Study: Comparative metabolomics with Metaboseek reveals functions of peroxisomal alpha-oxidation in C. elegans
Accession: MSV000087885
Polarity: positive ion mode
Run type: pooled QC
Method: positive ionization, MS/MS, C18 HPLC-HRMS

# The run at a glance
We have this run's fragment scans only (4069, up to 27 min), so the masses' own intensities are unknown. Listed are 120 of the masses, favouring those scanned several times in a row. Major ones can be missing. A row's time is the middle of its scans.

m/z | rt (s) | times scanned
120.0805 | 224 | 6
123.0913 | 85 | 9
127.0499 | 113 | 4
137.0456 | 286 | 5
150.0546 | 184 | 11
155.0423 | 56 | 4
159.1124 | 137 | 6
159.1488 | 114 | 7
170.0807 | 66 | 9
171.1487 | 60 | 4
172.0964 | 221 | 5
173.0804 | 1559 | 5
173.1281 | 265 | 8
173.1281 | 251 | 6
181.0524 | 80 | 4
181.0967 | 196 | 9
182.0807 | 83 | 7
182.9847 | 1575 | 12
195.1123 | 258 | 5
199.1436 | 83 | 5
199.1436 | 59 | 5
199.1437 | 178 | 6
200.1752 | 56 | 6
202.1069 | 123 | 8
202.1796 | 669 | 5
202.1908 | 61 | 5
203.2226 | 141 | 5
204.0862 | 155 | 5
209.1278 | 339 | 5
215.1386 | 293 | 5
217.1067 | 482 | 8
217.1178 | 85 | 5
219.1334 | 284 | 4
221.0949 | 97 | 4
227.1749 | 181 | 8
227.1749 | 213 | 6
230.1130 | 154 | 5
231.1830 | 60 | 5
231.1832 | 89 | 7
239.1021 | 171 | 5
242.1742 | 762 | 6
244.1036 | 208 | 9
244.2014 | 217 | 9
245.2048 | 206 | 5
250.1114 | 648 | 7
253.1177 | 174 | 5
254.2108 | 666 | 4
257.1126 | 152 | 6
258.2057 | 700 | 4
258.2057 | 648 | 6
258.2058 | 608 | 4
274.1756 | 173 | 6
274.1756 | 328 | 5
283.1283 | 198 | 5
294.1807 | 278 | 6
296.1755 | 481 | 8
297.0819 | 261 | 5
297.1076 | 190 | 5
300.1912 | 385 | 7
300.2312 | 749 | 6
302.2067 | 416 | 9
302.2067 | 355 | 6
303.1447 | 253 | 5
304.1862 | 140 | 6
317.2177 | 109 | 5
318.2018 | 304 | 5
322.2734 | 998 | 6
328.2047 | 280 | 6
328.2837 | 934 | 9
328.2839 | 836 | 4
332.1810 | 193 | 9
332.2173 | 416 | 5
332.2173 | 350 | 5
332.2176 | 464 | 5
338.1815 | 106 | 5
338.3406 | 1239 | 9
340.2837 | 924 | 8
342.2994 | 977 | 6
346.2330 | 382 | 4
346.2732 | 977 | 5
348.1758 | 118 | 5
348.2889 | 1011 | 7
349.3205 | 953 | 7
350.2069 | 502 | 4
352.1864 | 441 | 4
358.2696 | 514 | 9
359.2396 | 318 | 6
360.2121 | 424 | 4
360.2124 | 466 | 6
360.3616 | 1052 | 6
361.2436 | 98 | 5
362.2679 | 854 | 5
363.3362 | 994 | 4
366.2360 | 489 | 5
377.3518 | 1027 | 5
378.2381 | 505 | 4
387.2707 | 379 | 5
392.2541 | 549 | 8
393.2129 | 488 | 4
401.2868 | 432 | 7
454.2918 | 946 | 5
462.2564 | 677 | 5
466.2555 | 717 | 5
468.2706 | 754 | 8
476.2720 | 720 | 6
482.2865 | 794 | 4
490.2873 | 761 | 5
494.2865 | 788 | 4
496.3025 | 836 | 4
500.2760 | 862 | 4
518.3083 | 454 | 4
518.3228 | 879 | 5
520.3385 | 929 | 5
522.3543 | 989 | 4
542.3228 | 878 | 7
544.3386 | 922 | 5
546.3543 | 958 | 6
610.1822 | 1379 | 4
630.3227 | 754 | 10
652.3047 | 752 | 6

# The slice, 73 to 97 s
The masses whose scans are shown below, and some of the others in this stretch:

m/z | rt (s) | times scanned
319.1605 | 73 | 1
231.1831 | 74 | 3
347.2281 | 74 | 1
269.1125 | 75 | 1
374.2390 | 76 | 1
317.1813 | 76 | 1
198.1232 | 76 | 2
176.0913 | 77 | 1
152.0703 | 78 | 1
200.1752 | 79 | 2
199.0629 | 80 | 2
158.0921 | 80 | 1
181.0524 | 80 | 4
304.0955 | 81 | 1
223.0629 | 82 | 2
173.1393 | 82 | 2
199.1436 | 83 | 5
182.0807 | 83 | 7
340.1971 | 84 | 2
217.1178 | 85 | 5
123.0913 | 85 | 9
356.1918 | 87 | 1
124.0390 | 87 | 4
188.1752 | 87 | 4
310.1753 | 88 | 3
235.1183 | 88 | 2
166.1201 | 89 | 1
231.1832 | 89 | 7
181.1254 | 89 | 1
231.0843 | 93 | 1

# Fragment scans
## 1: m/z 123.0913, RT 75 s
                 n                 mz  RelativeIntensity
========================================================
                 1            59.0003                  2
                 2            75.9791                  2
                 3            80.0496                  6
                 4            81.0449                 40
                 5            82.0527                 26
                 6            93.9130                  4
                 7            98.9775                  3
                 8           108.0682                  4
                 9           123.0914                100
C7H11N2+; most likely C7H10N2 as [M+H]+. No structure assigned.
Annotated peaks:
- 123.0914: C7H11N2+ precursor
- 81.0449: C4H5N2+ (C3H6 lost)
- 80.0496: C5H6N+ (C2H5N lost)

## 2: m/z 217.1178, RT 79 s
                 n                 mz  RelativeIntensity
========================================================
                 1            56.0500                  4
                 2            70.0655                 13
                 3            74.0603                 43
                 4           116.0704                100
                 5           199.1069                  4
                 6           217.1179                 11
Level 2: H-thr-pro-oh | C9H16N2O4 | [M+H]+ | CC(O)C(N)C(=O)N1CCCC1C(=O)O Isomers are not excluded.
Annotated peaks:
- 217.1179: C9H17N2O4+ precursor
- 199.1069: C9H15N2O3+ (H2O lost)
- 116.0704: C5H10NO2+
- 74.0603: C3H8NO+
- 70.0655: C4H8N+ pyrrolinium (proline/pyrrolidine immonium)
- 56.0500: C3H6N+

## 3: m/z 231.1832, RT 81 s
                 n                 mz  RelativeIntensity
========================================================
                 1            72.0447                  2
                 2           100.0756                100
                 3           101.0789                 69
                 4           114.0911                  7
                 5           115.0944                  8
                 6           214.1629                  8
Fragments with one fitting formula: 114.0911 C6H12NO+, 100.0756 C5H10NO+.

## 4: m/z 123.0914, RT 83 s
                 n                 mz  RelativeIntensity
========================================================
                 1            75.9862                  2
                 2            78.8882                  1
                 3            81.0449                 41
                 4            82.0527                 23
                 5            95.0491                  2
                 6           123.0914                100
C7H11N2+; most likely C7H10N2 as [M+H]+. No structure assigned.
Candidates for C7H10N2 [M+H]+, with the chance of each:
- 0.35 5-but-3-enyl-1H-imidazole, C=CCCc1cnc[nH]1
- 0.65 none of these
Annotated peaks:
- 123.0914: C7H11N2+ precursor
- 81.0449: C4H5N2+ (C3H6 lost)

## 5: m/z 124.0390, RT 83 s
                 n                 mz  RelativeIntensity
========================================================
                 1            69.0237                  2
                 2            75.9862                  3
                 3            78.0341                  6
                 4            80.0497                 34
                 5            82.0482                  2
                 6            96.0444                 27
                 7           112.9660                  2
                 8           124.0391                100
Likely nicotinic acid, O=C(O)c1cccnc1 (C6H5NO2, [M+H]+). Likely class: Pyridines and derivatives.
Candidates for C6H5NO2 [M+H]+, with the chance of each:
- 0.73 nicotinic acid, O=C(O)c1cccnc1
- 0.07 Isonicotinic acid, O=C(O)c1ccncc1
- 0.03 1,4-dihydrofuro[3,4-b]pyrrol-6-one, O=C1OCc2cc[nH]c21
- 0.17 none of these
Annotated peaks:
- 124.0391: C6H6NO2+ precursor
- 96.0444: C5H6NO+ (CO lost)
- 80.0497: C5H6N+ (CO2 lost)
- 78.0341: C5H4N+ (CH2O2 lost)

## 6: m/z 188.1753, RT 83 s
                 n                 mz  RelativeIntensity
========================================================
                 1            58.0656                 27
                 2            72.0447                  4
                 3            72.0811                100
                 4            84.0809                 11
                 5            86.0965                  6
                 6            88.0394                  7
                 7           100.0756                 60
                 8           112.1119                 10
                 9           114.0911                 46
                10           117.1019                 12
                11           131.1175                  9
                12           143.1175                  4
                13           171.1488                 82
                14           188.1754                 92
C9H21N3O, seen as [M+H]+; assigned to N8-Acetylspermidine, CC(=O)NCCCCNCCCN. Likely class: Carboximidic acids and derivatives.
Candidates for C9H21N3O [M+H]+, with the chance of each:
- 0.95 N8-Acetylspermidine, CC(=O)NCCCCNCCCN
- 0.05 none of these
Annotated peaks:
- 188.1754: C9H22N3O+ precursor
- 171.1488: C9H19N2O+ (NH3 lost)
- 131.1175: C6H15N2O+ (C3H7N lost)
- 117.1019: C5H13N2O+ (C4H9N lost)
- 114.0911: C6H12NO+ (C3H10N2 lost)
- 112.1119: C7H14N+ (C2H8N2O lost)
- 100.0756: C5H10NO+ (C4H12N2 lost)
- 86.0965: C5H12N+
- 84.0809: C5H10N+
- 72.0811: C4H10N+
- 58.0656: C3H8N+

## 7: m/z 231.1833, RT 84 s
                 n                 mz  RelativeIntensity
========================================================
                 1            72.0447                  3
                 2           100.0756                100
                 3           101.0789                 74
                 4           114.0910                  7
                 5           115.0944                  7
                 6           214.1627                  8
Fragments with one fitting formula: 100.0756 C5H10NO+.

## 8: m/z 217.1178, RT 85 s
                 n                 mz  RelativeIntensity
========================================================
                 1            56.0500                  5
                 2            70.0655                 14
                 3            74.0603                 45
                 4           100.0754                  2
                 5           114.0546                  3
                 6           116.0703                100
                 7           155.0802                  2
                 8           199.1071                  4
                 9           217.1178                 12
[M+H]+ of C9H16N2O4. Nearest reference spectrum H-thr-pro-oh, C1CCN(C(=O)C(N)C(C)O)C1C(=O)O; the fit is partial, so an isomer is as likely. Belongs to Carboxylic acids and derivatives.
Annotated peaks:
- 217.1178: C9H17N2O4+ precursor
- 199.1071: C9H15N2O3+ (H2O lost)
- 155.0802: C7H11N2O2+ (C2H6O2 lost)
- 116.0703: C5H10NO2+
- 114.0546: C5H8NO2+
- 100.0754: C5H10NO+
- 74.0603: C3H8NO+
- 70.0655: C4H8N+
- 56.0500: C3H6N+

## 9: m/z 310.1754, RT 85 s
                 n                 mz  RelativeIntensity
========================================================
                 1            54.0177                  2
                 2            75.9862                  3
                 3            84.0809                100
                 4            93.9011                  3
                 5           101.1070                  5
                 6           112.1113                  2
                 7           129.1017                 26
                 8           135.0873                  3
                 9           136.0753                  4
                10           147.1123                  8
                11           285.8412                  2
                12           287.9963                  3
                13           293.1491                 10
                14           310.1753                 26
[M+H]+ of C15H23N3O4; a weak lead is H-Lys-Tyr-OH, NCCCCC(N)C(=O)NC(Cc1ccc(O)cc1)C(=O)O or something close to it. Likely class: Carboxylic acids and derivatives.
Annotated peaks:
- 310.1753: C15H24N3O4+ precursor
- 293.1491: C15H21N2O4+ (NH3 lost)
- 147.1123: C6H15N2O2+
- 129.1017: C6H13N2O+
- 101.1070: C5H13N2+
- 84.0809: C5H10N+

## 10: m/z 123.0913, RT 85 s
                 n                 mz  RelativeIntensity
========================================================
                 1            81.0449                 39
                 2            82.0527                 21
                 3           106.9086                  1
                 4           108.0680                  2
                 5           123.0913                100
C7H11N2+; most likely C7H10N2 as [M+H]+. No structure assigned.
Annotated peaks:
- 123.0913: C7H11N2+ precursor
- 81.0449: C4H5N2+ (C3H6 lost)

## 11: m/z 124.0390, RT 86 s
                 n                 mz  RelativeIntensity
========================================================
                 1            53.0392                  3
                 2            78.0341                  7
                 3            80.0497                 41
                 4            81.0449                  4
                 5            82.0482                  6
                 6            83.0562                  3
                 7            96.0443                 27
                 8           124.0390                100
Likely nicotinic acid, O=C(O)c1cccnc1 (C6H5NO2, [M+H]+). Likely class: Pyridines and derivatives.
Candidates for C6H5NO2 [M+H]+, with the chance of each:
- 0.73 nicotinic acid, O=C(O)c1cccnc1
- 0.07 Isonicotinic acid, O=C(O)c1ccncc1
- 0.03 1,4-dihydrofuro[3,4-b]pyrrol-6-one, O=C1OCc2cc[nH]c21
- 0.17 none of these
Annotated peaks:
- 124.0390: C6H6NO2+ precursor
- 96.0443: C5H6NO+ (CO lost)
- 80.0497: C5H6N+ (CO2 lost)
- 78.0341: C5H4N+ (CH2O2 lost)
- 53.0392: C4H5+ (C2HNO2 lost)

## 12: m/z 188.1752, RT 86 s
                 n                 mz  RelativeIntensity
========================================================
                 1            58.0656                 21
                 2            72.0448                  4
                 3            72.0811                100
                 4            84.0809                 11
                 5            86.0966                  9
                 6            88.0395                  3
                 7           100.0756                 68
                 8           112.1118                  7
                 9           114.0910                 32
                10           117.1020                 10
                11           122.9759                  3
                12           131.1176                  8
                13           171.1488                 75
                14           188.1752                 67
C9H21N3O, seen as [M+H]+; assigned to N8-Acetylspermidine, CC(=O)NCCCCNCCCN.
Candidates for C9H21N3O [M+H]+, with the chance of each:
- 0.94 N8-Acetylspermidine, CC(=O)NCCCCNCCCN
- 0.06 none of these
Annotated peaks:
- 188.1752: C9H22N3O+ precursor
- 171.1488: C9H19N2O+ (NH3 lost)
- 131.1176: C6H15N2O+ (C3H7N lost)
- 117.1020: C5H13N2O+ (C4H9N lost)
- 114.0910: C6H12NO+ (C3H10N2 lost)
- 112.1118: C7H14N+ (C2H8N2O lost)
- 100.0756: C5H10NO+ (C4H12N2 lost)
- 86.0966: C5H12N+
- 84.0809: C5H10N+
- 72.0811: C4H10N+
- 58.0656: C3H8N+

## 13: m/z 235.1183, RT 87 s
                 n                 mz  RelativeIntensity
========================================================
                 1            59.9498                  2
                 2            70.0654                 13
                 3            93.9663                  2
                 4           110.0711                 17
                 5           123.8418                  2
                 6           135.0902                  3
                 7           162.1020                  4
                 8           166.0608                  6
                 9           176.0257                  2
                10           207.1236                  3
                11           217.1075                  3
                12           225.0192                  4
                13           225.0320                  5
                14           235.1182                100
Likely Cyclo(his-pro), O=C1C(Cc2cnc[nH]2)N=C(O)C2CCCN12 (C11H14N4O2, [M+H]+). Likely class: Carboxylic acids and derivatives.
Candidates for C11H14N4O2 [M+H]+, with the chance of each:
- 0.84 Cyclo(his-pro), O=C1C(Cc2cnc[nH]2)N=C(O)C2CCCN12
- 0.16 none of these
Annotated peaks:
- 235.1182: C11H15N4O2+ precursor
- 217.1075: C11H13N4O+ (H2O lost)
- 207.1236: C10H15N4O+ (CO lost)
- 166.0608: C7H8N3O2+ (C4H7N lost)
- 162.1020: C9H12N3+ (C2H3NO2 lost)
- 110.0711: C5H8N3+ histidine immonium
- 70.0654: C4H8N+ pyrrolinium (proline/pyrrolidine immonium)

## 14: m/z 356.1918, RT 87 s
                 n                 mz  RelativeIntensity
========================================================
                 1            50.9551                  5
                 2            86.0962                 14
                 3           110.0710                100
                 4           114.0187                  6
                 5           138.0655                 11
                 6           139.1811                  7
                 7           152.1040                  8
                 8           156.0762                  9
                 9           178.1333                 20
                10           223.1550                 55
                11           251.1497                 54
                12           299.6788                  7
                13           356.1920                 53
[M+H]+ of C15H25N5O5; a weak lead is CC(C)CC(N)C(=O)NC(Cc1cnc[nH]1)C(=O)NC(CO)C(=O)O or something close to it. Likely class: Polypeptides.
Candidates for C15H25N5O5 [M+H]+, with the chance of each:
- 0.23 CC(C)CC(N)C(=O)NC(Cc1cnc[nH]1)C(=O)NC(CO)C(=O)O
- 0.77 none of these
Annotated peaks:
- 356.1920: C15H26N5O5+ precursor
- 251.1497: C12H19N4O2+
- 223.1550: C11H19N4O+
- 178.1333: C10H16N3+
- 156.0762: C6H10N3O2+
- 138.0655: C6H8N3O+
- 114.0187: C4H4NO3+
- 110.0710: C5H8N3+
- 86.0962: C5H12N+

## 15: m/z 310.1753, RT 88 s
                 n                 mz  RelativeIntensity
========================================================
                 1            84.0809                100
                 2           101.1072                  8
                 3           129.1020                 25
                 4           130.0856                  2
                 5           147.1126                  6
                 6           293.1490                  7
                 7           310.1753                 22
[M+H]+ of C15H23N3O4; a weak lead is H-Lys-Tyr-OH, NCCCCC(N)C(=O)NC(Cc1ccc(O)cc1)C(=O)O or something close to it.
Annotated peaks:
- 310.1753: C15H24N3O4+ precursor
- 293.1490: C15H21N2O4+ (NH3 lost)
- 147.1126: C6H15N2O2+
- 129.1020: C6H13N2O+
- 101.1072: C5H13N2+
- 84.0809: C5H10N+

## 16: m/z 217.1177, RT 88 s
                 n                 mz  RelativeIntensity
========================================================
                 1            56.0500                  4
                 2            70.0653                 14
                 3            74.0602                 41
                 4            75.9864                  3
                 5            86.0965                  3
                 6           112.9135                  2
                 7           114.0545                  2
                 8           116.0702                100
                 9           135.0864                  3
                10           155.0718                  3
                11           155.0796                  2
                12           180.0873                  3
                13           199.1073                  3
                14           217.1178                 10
C9H16N2O4, [M+H]+: H-thr-pro-oh or an isomer (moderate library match). CC(O)C(N)C(=O)N1CCCC1C(=O)O.
Annotated peaks:
- 217.1178: C9H17N2O4+ precursor
- 199.1073: C9H15N2O3+ (H2O lost)
- 116.0702: C5H10NO2+
- 114.0545: C5H8NO2+
- 86.0965: C5H12N+
- 74.0602: C3H8NO+
- 70.0653: C4H8N+
- 56.0500: C3H6N+

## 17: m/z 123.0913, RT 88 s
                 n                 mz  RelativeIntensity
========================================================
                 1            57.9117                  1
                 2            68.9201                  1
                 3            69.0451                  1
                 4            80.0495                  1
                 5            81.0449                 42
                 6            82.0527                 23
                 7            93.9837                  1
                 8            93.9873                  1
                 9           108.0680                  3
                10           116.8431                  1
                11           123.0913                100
C7H11N2+; most likely C7H10N2 as [M+H]+. No structure assigned.
Annotated peaks:
- 123.0913: C7H11N2+ precursor
- 81.0449: C4H5N2+ (C3H6 lost)

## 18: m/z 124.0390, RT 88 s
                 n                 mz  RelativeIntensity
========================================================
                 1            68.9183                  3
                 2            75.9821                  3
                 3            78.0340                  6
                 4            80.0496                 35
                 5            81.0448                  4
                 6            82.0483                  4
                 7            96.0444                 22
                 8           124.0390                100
The ion is C6H6NO2+. Likely class: Pyridines and derivatives.
Annotated peaks:
- 124.0390: C6H6NO2+ precursor
- 96.0444: C5H6NO+ (CO lost)
- 80.0496: C5H6N+ (CO2 lost)
- 78.0340: C5H4N+ (CH2O2 lost)

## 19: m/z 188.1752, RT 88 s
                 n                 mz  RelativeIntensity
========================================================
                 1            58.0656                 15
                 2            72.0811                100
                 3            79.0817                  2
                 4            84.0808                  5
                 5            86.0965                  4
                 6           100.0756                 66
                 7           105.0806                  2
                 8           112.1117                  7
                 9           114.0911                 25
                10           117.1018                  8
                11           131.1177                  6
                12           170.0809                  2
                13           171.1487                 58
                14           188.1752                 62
[M+H]+ of C9H21N3O; probably N8-Acetylspermidine, CC(=O)NCCCCNCCCN or a near isomer. Likely class: Carboximidic acids and derivatives.
Annotated peaks:
- 188.1752: C9H22N3O+ precursor
- 171.1487: C9H19N2O+ (NH3 lost)
- 131.1177: C6H15N2O+ (C3H7N lost)
- 117.1018: C5H13N2O+ (C4H9N lost)
- 114.0911: C6H12NO+ (C3H10N2 lost)
- 112.1117: C7H14N+ (C2H8N2O lost)
- 100.0756: C5H10NO+ (C4H12N2 lost)
- 86.0965: C5H12N+
- 84.0808: C5H10N+
- 72.0811: C4H10N+
- 58.0656: C3H8N+

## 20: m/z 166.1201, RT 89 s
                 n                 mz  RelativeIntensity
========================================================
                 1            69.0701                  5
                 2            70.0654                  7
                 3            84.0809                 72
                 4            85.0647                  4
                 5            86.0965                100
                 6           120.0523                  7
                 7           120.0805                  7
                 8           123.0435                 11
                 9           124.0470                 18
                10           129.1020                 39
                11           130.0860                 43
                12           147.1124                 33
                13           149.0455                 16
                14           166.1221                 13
Fragments with one fitting formula: 120.0805 C8H10N+, 86.0965 C5H12N+, 84.0809 C5H10N+, 70.0654 C4H8N+. Commonly read as 86.0965 (leucine or isoleucine immonium), 84.0809 (lysine or pipecolate immonium), though other structures fit.

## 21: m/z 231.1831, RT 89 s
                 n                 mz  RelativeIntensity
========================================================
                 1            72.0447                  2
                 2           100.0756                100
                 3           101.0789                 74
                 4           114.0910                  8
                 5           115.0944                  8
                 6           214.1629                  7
Fragments with one fitting formula: 114.0910 C6H12NO+, 100.0756 C5H10NO+.

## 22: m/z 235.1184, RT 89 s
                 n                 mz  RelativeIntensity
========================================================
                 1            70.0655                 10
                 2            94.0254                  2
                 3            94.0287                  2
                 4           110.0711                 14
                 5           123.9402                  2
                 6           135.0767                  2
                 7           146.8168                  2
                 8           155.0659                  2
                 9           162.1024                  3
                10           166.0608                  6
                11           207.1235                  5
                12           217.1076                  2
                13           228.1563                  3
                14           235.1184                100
C11H15N4O2+; most likely C11H14N4O2 as [M+H]+. No structure assigned. Likely class: Carboxylic acids and derivatives.
Candidates for C11H14N4O2 [M+H]+, with the chance of each:
- 0.32 Cyclo(his-pro), O=C1C(Cc2cnc[nH]2)N=C(O)C2CCCN12
- 0.68 none of these
Annotated peaks:
- 235.1184: C11H15N4O2+ precursor
- 217.1076: C11H13N4O+ (H2O lost)
- 207.1235: C10H15N4O+ (CO lost)
- 166.0608: C7H8N3O2+ (C4H7N lost)
- 162.1024: C9H12N3+ (C2H3NO2 lost)
- 110.0711: C5H8N3+
- 94.0287: C5H4NO+
- 70.0655: C4H8N+

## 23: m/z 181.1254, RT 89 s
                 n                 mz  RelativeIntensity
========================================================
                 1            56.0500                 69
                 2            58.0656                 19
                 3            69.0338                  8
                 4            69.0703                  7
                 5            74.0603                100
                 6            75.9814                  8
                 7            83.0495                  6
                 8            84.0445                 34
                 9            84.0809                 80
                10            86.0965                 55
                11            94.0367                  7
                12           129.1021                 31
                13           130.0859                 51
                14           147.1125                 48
No confident match or formula.

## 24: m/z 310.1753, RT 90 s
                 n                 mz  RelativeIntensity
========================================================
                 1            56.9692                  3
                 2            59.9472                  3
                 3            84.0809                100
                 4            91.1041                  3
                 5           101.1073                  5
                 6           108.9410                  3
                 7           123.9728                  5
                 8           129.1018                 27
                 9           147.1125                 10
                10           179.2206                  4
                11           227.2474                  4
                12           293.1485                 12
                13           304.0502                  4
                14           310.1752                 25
[M+H]+ of C15H23N3O4; a weak lead is H-Lys-Tyr-OH, NCCCCC(N)C(=O)NC(Cc1ccc(O)cc1)C(=O)O or something close to it. Likely class: Carboxylic acids and derivatives.
Annotated peaks:
- 310.1752: C15H24N3O4+ precursor
- 293.1485: C15H21N2O4+ (NH3 lost)
- 147.1125: C6H15N2O2+
- 129.1018: C6H13N2O+
- 101.1073: C5H13N2+
- 84.0809: C5H10N+

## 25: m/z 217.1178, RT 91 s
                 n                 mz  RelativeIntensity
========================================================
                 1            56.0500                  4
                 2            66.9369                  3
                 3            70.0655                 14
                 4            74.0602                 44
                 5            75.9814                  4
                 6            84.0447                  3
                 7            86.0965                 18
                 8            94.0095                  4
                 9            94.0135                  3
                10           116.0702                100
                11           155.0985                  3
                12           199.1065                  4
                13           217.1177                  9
C9H16N2O4, [M+H]+: H-thr-pro-oh or an isomer (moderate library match). C1(C(=O)O)CCCN1C(=O)C(N)C(C)O.
Annotated peaks:
- 217.1177: C9H17N2O4+ precursor
- 199.1065: C9H15N2O3+ (H2O lost)
- 116.0702: C5H10NO2+
- 86.0965: C5H12N+
- 84.0447: C4H6NO+
- 74.0602: C3H8NO+
- 70.0655: C4H8N+
- 56.0500: C3H6N+

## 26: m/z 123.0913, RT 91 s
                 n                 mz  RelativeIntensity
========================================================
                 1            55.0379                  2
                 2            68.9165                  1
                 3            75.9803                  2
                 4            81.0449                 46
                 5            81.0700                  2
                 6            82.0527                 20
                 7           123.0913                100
C7H11N2+; most likely C7H10N2 as [M+H]+. No structure assigned.
Annotated peaks:
- 123.0913: C7H11N2+ precursor
- 81.0700: C6H9+ (CH2N2 lost)
- 81.0449: C4H5N2+ (C3H6 lost)

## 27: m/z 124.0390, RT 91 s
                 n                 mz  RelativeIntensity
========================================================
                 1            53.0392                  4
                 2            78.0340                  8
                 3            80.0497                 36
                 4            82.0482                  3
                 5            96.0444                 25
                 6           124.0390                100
Likely nicotinic acid, O=C(O)c1cccnc1 (C6H5NO2, [M+H]+). Likely class: Pyridines and derivatives.
Candidates for C6H5NO2 [M+H]+, with the chance of each:
- 0.74 nicotinic acid, O=C(O)c1cccnc1
- 0.07 Isonicotinic acid, O=C(O)c1ccncc1
- 0.03 1,4-dihydrofuro[3,4-b]pyrrol-6-one, O=C1OCc2cc[nH]c21
- 0.16 none of these
Annotated peaks:
- 124.0390: C6H6NO2+ precursor
- 96.0444: C5H6NO+ (CO lost)
- 80.0497: C5H6N+ (CO2 lost)
- 78.0340: C5H4N+ (CH2O2 lost)
- 53.0392: C4H5+ (C2HNO2 lost)

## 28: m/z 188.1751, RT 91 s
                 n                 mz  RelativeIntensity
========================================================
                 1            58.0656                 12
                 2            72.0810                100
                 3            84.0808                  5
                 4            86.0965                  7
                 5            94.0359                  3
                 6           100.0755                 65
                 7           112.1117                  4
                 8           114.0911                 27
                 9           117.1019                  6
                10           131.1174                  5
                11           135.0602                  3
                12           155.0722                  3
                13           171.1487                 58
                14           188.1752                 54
[M+H]+ of C9H21N3O; probably N8-Acetylspermidine, CC(=O)NCCCCNCCCN or a near isomer. Likely class: Carboximidic acids and derivatives.
Annotated peaks:
- 188.1752: C9H22N3O+ precursor
- 171.1487: C9H19N2O+ (NH3 lost)
- 131.1174: C6H15N2O+ (C3H7N lost)
- 117.1019: C5H13N2O+ (C4H9N lost)
- 114.0911: C6H12NO+ (C3H10N2 lost)
- 100.0755: C5H10NO+ (C4H12N2 lost)
- 86.0965: C5H12N+
- 84.0808: C5H10N+
- 72.0810: C4H10N+
- 58.0656: C3H8N+

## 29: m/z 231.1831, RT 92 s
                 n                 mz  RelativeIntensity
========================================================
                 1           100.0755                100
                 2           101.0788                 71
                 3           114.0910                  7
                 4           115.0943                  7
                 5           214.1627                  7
Fragments with one fitting formula: 114.0910 C6H12NO+, 100.0755 C5H10NO+.

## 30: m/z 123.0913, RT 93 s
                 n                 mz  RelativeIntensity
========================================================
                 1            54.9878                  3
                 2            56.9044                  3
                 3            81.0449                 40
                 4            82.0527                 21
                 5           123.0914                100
C7H11N2+; most likely C7H10N2 as [M+H]+. No structure assigned.
Annotated peaks:
- 123.0914: C7H11N2+ precursor
- 81.0449: C4H5N2+ (C3H6 lost)

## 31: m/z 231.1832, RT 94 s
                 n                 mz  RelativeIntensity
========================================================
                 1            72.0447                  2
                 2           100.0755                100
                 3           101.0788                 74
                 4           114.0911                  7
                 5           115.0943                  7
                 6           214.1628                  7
Fragments with one fitting formula: 114.0911 C6H12NO+, 100.0755 C5H10NO+.

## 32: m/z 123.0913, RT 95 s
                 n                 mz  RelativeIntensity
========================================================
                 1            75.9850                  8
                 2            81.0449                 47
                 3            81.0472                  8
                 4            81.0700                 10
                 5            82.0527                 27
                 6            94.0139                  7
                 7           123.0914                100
C7H11N2+; most likely C7H10N2 as [M+H]+. No structure assigned.
Candidates for C7H10N2 [M+H]+, with the chance of each:
- 0.35 5-but-3-enyl-1H-imidazole, C=CCCc1cnc[nH]1
- 0.65 none of these
Annotated peaks:
- 123.0914: C7H11N2+ precursor
- 81.0700: C6H9+ (CH2N2 lost)
- 81.0449: C4H5N2+ (C3H6 lost)

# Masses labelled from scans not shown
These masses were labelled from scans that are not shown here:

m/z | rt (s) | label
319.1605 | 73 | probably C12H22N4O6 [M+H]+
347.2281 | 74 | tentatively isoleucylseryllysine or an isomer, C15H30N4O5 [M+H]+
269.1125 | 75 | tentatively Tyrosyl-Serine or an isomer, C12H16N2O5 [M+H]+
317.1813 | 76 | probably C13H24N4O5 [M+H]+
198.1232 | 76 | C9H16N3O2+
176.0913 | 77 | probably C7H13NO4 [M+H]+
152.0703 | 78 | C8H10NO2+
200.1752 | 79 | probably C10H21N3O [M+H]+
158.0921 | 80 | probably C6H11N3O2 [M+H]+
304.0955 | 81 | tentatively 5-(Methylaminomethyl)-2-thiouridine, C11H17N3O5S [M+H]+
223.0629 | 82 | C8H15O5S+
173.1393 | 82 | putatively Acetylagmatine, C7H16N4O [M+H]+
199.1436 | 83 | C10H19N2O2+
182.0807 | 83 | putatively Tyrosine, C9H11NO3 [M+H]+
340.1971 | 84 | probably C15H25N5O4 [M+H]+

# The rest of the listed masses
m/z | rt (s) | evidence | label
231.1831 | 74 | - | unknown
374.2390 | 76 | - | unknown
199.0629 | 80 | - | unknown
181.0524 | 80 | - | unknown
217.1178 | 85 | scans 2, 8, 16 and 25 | putatively H-thr-pro-oh, C9H16N2O4 [M+H]+
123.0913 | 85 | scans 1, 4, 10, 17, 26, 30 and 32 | probably C7H10N2 [M+H]+
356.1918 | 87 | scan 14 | tentatively CC(C)CC(N)C(=O)NC(Cc1cnc[nH]1)C(=O)NC(CO)C(=O)O or an isomer, C15H25N5O5 [M+H]+
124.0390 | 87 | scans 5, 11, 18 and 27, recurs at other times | likely nicotinic acid, C6H5NO2 [M+H]+ (perhaps background, or a peak's tail)
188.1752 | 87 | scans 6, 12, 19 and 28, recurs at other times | N8-Acetylspermidine, C9H21N3O [M+H]+ (perhaps background, or a peak's tail)
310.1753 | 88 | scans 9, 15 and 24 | tentatively H-Lys-Tyr-OH or an isomer, C15H23N3O4 [M+H]+
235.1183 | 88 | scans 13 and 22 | likely Cyclo(his-pro), C11H14N4O2 [M+H]+
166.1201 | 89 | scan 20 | unknown
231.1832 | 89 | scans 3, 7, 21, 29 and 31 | unknown
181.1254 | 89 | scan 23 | unknown
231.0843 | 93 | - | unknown